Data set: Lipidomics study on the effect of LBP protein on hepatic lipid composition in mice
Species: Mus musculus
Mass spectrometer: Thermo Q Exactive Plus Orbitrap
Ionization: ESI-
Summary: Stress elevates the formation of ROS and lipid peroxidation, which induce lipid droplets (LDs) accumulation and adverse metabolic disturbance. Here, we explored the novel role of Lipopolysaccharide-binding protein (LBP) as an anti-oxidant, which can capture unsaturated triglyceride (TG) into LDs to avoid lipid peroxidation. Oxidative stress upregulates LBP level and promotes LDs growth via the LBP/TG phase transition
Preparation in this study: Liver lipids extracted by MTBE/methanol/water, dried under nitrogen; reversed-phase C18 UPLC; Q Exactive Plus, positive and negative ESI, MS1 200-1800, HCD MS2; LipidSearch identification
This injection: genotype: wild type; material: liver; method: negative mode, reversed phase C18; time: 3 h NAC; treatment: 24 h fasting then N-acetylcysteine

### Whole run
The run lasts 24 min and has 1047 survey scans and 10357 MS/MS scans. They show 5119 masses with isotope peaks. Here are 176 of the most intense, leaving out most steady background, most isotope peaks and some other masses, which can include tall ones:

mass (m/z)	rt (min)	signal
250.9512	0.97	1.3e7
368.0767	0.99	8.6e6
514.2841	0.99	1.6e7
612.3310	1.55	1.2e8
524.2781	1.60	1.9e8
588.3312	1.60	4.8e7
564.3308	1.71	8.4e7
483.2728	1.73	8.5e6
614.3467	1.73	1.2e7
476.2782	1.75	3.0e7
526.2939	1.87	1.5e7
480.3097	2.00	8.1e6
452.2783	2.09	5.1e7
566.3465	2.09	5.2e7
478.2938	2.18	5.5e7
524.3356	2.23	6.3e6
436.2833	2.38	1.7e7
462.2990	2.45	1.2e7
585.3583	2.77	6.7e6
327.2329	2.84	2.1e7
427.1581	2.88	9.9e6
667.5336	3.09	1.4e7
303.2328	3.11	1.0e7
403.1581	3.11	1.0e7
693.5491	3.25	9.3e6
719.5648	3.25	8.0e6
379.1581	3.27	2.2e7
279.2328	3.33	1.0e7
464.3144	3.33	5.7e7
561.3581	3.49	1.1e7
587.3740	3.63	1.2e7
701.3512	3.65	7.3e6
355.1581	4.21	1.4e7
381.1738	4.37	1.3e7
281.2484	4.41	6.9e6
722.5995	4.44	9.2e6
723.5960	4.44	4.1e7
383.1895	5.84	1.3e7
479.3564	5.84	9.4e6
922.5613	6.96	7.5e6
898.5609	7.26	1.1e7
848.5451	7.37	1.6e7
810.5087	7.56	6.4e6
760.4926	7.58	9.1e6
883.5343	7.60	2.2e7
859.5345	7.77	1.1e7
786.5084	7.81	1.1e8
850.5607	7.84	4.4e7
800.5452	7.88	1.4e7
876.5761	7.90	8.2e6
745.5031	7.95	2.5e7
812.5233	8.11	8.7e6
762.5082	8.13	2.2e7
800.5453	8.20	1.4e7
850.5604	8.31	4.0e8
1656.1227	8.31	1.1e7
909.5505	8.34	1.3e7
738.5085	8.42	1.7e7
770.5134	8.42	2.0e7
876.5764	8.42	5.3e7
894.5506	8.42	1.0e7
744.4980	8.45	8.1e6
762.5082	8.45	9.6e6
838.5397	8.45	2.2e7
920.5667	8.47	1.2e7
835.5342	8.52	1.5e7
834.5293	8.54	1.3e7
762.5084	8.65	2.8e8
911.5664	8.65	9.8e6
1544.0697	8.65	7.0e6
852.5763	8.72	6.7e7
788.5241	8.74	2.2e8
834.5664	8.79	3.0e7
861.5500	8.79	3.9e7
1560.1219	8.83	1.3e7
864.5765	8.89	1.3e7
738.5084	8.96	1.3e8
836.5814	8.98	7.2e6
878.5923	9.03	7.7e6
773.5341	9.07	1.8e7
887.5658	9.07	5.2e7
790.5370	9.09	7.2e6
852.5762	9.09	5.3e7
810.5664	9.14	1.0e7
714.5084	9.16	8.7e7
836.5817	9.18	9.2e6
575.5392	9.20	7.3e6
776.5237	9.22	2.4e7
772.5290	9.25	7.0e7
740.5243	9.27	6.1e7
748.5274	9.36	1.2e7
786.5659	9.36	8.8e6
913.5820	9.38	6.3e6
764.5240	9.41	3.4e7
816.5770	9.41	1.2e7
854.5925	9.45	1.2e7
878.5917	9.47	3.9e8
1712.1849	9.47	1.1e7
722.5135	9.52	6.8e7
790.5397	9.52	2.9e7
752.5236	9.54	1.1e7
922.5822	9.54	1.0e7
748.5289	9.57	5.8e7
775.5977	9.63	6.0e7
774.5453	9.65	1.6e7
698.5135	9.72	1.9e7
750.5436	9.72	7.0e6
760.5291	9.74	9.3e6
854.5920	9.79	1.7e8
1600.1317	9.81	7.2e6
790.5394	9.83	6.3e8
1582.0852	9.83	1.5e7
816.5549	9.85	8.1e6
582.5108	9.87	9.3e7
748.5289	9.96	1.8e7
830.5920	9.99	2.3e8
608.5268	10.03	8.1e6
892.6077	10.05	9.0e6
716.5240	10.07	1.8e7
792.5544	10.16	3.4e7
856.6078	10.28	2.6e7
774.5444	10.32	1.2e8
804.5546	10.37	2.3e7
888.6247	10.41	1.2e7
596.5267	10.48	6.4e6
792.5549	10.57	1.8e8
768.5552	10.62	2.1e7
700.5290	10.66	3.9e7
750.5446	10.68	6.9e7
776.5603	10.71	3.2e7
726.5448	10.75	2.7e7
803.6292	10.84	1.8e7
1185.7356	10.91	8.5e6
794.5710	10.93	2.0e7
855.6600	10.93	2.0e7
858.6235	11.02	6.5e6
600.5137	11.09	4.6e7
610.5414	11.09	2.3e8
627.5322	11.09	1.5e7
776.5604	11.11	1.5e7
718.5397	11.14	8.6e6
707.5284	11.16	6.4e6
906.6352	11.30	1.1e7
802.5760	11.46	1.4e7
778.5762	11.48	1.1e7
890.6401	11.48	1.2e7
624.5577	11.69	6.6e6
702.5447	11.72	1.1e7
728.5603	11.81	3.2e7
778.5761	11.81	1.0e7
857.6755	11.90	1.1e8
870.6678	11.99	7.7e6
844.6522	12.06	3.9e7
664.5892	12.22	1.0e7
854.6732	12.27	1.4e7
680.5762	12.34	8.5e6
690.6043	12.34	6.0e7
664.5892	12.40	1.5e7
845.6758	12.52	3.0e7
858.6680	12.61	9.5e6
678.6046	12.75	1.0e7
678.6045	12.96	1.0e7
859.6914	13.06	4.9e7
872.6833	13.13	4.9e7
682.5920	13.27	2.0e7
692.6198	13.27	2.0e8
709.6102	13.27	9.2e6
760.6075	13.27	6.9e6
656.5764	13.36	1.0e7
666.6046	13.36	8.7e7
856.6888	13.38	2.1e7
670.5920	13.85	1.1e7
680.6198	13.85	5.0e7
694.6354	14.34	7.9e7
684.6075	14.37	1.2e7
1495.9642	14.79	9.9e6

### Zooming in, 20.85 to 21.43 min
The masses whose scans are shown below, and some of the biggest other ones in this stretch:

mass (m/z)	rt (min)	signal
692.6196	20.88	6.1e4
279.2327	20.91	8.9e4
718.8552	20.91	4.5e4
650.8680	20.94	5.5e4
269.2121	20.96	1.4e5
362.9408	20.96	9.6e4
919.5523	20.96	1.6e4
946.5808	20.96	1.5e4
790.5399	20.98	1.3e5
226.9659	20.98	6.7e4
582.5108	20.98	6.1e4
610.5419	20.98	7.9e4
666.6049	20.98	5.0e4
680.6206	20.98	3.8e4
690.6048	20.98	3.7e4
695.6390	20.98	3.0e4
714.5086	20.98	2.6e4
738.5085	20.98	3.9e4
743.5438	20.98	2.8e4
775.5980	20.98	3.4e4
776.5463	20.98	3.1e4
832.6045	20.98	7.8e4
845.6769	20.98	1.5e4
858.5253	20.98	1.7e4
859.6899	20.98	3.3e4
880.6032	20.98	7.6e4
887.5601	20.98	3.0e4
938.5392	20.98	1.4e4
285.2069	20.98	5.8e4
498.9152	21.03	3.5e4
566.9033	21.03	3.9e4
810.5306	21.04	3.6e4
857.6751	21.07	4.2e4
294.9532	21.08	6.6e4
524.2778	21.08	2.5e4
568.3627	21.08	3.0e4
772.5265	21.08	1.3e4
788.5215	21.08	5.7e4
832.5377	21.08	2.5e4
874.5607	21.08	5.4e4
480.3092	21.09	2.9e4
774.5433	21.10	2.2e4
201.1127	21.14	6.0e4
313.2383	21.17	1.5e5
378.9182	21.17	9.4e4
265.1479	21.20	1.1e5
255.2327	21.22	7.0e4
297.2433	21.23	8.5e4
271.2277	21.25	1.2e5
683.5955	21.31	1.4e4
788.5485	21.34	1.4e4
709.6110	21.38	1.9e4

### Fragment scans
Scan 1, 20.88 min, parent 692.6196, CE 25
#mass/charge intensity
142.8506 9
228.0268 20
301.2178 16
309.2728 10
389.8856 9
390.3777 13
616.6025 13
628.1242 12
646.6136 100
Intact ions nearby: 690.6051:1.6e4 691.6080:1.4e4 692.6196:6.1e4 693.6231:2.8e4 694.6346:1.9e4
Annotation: Ion formula C43H82NO5-; adduct and structure open. A better scan would help confirm this. (p = 0.94).
Peak formulas, by exact mass: 301.2178 = C20H29O2-; 616.6025 = C41H78NO2- (loss of C2H4O3); 646.6136 = C42H80NO3- (loss of CH2O2)

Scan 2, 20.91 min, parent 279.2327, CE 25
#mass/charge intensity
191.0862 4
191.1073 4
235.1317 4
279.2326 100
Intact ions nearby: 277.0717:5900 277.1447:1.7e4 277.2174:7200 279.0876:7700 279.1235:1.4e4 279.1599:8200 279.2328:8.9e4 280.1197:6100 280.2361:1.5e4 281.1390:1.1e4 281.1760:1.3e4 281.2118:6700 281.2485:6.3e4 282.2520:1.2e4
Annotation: Tentative composition C18H31O2-. A better scan would help confirm this.

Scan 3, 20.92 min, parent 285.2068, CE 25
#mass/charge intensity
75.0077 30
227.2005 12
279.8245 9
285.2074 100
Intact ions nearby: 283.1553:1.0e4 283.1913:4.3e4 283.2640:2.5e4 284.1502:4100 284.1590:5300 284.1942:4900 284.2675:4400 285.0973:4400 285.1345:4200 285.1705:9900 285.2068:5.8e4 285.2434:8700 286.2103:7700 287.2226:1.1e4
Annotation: Tentative composition C16H29O4-. A better scan would help confirm this. (p = 0.75).
Peak formulas, by exact mass: 75.0077 = C2H3O3-; 227.2005 = C14H27O2- (loss of C2H2O2); 285.2074 = C16H29O4- precursor

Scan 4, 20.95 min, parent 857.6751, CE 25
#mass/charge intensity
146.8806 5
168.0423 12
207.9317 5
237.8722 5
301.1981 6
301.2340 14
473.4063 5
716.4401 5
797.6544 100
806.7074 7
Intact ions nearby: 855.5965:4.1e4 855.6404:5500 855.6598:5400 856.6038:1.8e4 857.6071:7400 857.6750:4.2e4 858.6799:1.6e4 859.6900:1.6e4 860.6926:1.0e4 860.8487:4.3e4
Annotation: Level 3: SM 42:2;O2 | C47H93N2O6P | [M+HCOO]-.
Peak formulas, by exact mass: 168.0423 = C4H11NO4P-; 797.6544 = C46H90N2O6P- (loss of C2H4O2)

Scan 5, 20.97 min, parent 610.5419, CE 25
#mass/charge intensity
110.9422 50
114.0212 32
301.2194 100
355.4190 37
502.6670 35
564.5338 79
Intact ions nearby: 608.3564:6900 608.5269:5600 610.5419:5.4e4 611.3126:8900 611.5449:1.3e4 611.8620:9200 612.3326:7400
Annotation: Tentative composition C37H72NO5-.

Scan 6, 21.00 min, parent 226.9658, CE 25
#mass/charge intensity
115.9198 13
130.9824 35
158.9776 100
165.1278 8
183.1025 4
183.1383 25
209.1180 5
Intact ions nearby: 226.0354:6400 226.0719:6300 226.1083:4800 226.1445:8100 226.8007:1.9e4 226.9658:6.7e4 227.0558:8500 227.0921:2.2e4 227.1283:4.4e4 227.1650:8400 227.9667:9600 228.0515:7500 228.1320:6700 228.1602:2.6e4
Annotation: Likely inorganic or metal-containing ion. (p = 0.80) The spectrum may be mixed.

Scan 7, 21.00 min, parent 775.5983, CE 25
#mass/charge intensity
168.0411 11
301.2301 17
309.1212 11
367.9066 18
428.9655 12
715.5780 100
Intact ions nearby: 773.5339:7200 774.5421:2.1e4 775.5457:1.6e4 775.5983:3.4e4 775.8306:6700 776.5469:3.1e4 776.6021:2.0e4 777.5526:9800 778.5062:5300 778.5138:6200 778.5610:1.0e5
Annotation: Tentative composition C42H84N2O8P-.

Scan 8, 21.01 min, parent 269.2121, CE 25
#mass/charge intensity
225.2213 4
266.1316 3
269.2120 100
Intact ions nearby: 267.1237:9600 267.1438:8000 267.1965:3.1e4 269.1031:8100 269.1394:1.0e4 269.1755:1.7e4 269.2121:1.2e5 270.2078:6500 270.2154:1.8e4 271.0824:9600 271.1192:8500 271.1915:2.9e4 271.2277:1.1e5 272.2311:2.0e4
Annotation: Tentative composition C16H29O3-. A better scan would help confirm this. (p = 0.84).
Peak formulas, by exact mass: 225.2213 = C15H29O- (loss of CO2); 269.2120 = C16H29O3- precursor

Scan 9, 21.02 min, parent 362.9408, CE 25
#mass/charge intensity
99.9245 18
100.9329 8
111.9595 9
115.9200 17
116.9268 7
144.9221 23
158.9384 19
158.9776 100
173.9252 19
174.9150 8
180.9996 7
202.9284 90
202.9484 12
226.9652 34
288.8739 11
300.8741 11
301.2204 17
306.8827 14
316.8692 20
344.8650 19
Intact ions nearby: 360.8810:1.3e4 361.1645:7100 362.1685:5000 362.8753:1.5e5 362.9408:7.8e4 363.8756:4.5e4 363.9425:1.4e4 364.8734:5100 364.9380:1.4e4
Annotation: Likely inorganic or metal-containing ion. (p = 0.80) The spectrum may be mixed.

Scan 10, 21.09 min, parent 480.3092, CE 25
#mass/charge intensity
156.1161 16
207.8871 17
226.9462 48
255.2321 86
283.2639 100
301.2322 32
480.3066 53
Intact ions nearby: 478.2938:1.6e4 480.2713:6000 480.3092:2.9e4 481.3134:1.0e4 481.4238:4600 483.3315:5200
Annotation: Tentative composition C23H47NO7P-. (p = 0.76). Likely class: Glycerophospholipids. Possibly formed in the source.
Peak formulas, by exact mass: 255.2321 = C16H31O2-; 283.2639 = C18H35O2-; 480.3066 = C23H47NO7P- precursor

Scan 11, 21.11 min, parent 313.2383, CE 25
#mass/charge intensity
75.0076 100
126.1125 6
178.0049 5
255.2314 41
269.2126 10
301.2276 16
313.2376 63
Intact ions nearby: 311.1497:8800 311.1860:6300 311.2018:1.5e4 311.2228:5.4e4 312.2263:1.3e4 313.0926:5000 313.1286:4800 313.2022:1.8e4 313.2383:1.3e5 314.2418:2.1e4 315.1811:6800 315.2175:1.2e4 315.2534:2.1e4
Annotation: Tentative composition C18H33O4-. A better scan would help confirm this.

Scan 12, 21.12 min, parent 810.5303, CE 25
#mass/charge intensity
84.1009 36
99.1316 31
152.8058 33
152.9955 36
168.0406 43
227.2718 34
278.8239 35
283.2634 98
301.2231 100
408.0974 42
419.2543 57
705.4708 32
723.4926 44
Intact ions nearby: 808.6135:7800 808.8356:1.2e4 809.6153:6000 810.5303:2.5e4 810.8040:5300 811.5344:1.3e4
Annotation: Tentative composition C44H77NO10P-.

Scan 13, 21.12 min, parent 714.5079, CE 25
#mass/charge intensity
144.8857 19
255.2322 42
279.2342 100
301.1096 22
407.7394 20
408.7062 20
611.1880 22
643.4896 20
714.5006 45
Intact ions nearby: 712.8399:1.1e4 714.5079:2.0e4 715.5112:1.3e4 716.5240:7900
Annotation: Tentative composition C39H73NO8P-.

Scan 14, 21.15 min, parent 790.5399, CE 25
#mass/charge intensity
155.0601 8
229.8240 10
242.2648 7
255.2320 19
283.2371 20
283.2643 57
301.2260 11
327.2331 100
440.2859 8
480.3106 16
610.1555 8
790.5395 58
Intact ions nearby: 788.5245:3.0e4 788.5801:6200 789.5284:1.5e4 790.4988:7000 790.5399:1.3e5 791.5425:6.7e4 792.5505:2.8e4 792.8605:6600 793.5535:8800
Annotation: Likely formula C45H78NO8P ([M-H]-, ion C45H77NO8P-). (p = 0.97). Likely class: Glycerophospholipids.
Peak formulas, by exact mass: 255.2320 = C16H31O2-; 283.2643 = C18H35O2-; 327.2331 = C22H31O2-; 480.3106 = C30H42NO4-; 790.5395 = C45H77NO8P- precursor

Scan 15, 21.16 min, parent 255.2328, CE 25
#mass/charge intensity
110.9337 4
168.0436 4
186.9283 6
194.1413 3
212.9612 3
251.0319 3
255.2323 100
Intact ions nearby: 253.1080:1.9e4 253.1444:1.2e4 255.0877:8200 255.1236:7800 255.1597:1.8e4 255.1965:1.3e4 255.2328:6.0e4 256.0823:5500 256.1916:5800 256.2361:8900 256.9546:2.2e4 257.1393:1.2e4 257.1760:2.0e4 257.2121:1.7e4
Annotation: Tentative composition C16H31O2-. Possibly formed in the source.

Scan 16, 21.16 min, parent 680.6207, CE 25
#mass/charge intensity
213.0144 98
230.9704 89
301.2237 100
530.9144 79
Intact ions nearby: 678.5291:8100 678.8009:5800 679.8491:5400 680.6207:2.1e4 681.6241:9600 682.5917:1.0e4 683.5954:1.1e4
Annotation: Tentative composition C42H82NO5-. A better scan would help confirm this. Some main peaks are unassigned, so the spectrum may be mixed.

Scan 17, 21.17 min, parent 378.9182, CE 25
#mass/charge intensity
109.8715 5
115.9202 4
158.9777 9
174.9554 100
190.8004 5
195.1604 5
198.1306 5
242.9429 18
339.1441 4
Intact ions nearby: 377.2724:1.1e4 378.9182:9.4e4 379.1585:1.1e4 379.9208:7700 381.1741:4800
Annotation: Likely inorganic or metal-containing ion. A better scan would help confirm this. (p = 0.78)

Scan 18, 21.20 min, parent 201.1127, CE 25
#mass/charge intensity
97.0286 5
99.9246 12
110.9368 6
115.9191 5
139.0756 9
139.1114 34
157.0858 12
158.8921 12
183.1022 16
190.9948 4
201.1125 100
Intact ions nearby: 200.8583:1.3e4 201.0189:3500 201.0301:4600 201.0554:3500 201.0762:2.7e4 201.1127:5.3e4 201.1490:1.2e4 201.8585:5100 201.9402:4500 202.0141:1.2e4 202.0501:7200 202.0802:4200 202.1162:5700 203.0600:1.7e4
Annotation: Tentative composition C10H17O4-. A better scan would help confirm this. The spectrum may be mixed.

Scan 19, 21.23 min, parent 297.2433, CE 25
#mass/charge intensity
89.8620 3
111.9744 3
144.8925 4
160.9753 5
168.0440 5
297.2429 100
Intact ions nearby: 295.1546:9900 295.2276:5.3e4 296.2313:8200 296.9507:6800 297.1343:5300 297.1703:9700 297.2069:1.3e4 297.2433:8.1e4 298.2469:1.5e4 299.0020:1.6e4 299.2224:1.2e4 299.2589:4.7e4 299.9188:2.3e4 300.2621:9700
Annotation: Tentative composition C18H33O3-. A better scan would help confirm this.

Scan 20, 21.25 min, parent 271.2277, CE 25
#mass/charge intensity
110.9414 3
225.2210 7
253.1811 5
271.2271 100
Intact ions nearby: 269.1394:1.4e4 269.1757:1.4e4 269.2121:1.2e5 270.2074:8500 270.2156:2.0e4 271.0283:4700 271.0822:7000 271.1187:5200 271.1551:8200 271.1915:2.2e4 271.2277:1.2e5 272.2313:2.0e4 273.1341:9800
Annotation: Ion formula C16H31O3-; adduct and structure open. A better scan would help confirm this.

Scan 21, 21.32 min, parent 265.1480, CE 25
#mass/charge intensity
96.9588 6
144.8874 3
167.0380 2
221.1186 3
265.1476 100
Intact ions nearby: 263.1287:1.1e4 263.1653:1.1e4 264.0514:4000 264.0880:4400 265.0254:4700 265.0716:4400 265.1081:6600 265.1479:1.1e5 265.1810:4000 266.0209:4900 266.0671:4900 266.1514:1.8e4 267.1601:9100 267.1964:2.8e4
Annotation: Tentative composition C12H25O4S-. A better scan would help confirm this.

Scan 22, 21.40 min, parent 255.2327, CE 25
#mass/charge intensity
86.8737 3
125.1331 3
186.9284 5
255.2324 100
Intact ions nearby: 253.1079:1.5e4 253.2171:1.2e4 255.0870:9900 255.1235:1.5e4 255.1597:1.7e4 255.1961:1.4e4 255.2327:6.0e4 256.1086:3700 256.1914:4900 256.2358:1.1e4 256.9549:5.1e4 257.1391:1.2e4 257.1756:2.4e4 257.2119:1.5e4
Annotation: Ion formula C16H31O2-; adduct and structure open. Possibly formed in the source.

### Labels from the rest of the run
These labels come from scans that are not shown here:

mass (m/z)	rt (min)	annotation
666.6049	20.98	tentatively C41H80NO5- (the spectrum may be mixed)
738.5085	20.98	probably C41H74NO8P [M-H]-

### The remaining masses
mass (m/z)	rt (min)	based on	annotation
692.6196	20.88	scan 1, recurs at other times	probably C43H82NO5- (perhaps background, or a peak's tail)
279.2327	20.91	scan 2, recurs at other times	tentatively C18H31O2- (perhaps background, or a peak's tail)
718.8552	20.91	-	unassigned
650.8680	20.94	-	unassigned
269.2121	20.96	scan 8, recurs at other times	tentatively C16H29O3- (perhaps background, or a peak's tail)
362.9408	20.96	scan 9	probably an inorganic or metal-containing ion
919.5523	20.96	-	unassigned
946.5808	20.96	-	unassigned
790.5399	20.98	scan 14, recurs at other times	probably C45H78NO8P [M-H]- (perhaps background, or a peak's tail)
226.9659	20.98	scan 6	probably an inorganic or metal-containing ion
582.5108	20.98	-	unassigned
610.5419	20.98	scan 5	tentatively C37H72NO5-
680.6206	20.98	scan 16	tentatively C42H82NO5- (the spectrum may be mixed)
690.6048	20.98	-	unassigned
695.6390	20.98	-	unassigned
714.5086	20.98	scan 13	tentatively C39H73NO8P-
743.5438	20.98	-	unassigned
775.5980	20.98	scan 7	tentatively C42H84N2O8P-
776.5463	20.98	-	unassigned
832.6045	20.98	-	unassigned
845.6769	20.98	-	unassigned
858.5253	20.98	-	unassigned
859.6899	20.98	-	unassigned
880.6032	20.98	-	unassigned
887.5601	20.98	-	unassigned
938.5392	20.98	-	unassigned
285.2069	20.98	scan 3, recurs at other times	tentatively C16H29O4- (perhaps background, or a peak's tail)
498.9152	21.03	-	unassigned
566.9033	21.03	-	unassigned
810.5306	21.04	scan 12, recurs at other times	tentatively C44H77NO10P- (perhaps background, or a peak's tail)
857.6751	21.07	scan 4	SM 42:2;O2, C47H93N2O6P [M+HCOO]-
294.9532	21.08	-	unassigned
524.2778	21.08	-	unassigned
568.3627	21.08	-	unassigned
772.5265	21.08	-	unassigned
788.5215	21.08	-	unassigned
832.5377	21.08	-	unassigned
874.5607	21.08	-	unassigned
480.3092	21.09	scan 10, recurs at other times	tentatively C23H47NO7P- (perhaps background, or a peak's tail)
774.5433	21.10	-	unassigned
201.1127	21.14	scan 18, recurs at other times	tentatively C10H17O4- (the spectrum may be mixed) (perhaps background, or a peak's tail)
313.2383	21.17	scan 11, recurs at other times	tentatively C18H33O4- (perhaps background, or a peak's tail)
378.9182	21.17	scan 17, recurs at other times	probably an inorganic or metal-containing ion (perhaps background, or a peak's tail)
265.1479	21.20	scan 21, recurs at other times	tentatively C12H25O4S- (perhaps background, or a peak's tail)
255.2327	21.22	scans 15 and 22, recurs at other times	tentatively C16H31O2- (perhaps background, or a peak's tail)
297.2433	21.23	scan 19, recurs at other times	tentatively C18H33O3- (perhaps background, or a peak's tail)
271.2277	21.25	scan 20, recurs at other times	probably C16H31O3- (perhaps background, or a peak's tail)
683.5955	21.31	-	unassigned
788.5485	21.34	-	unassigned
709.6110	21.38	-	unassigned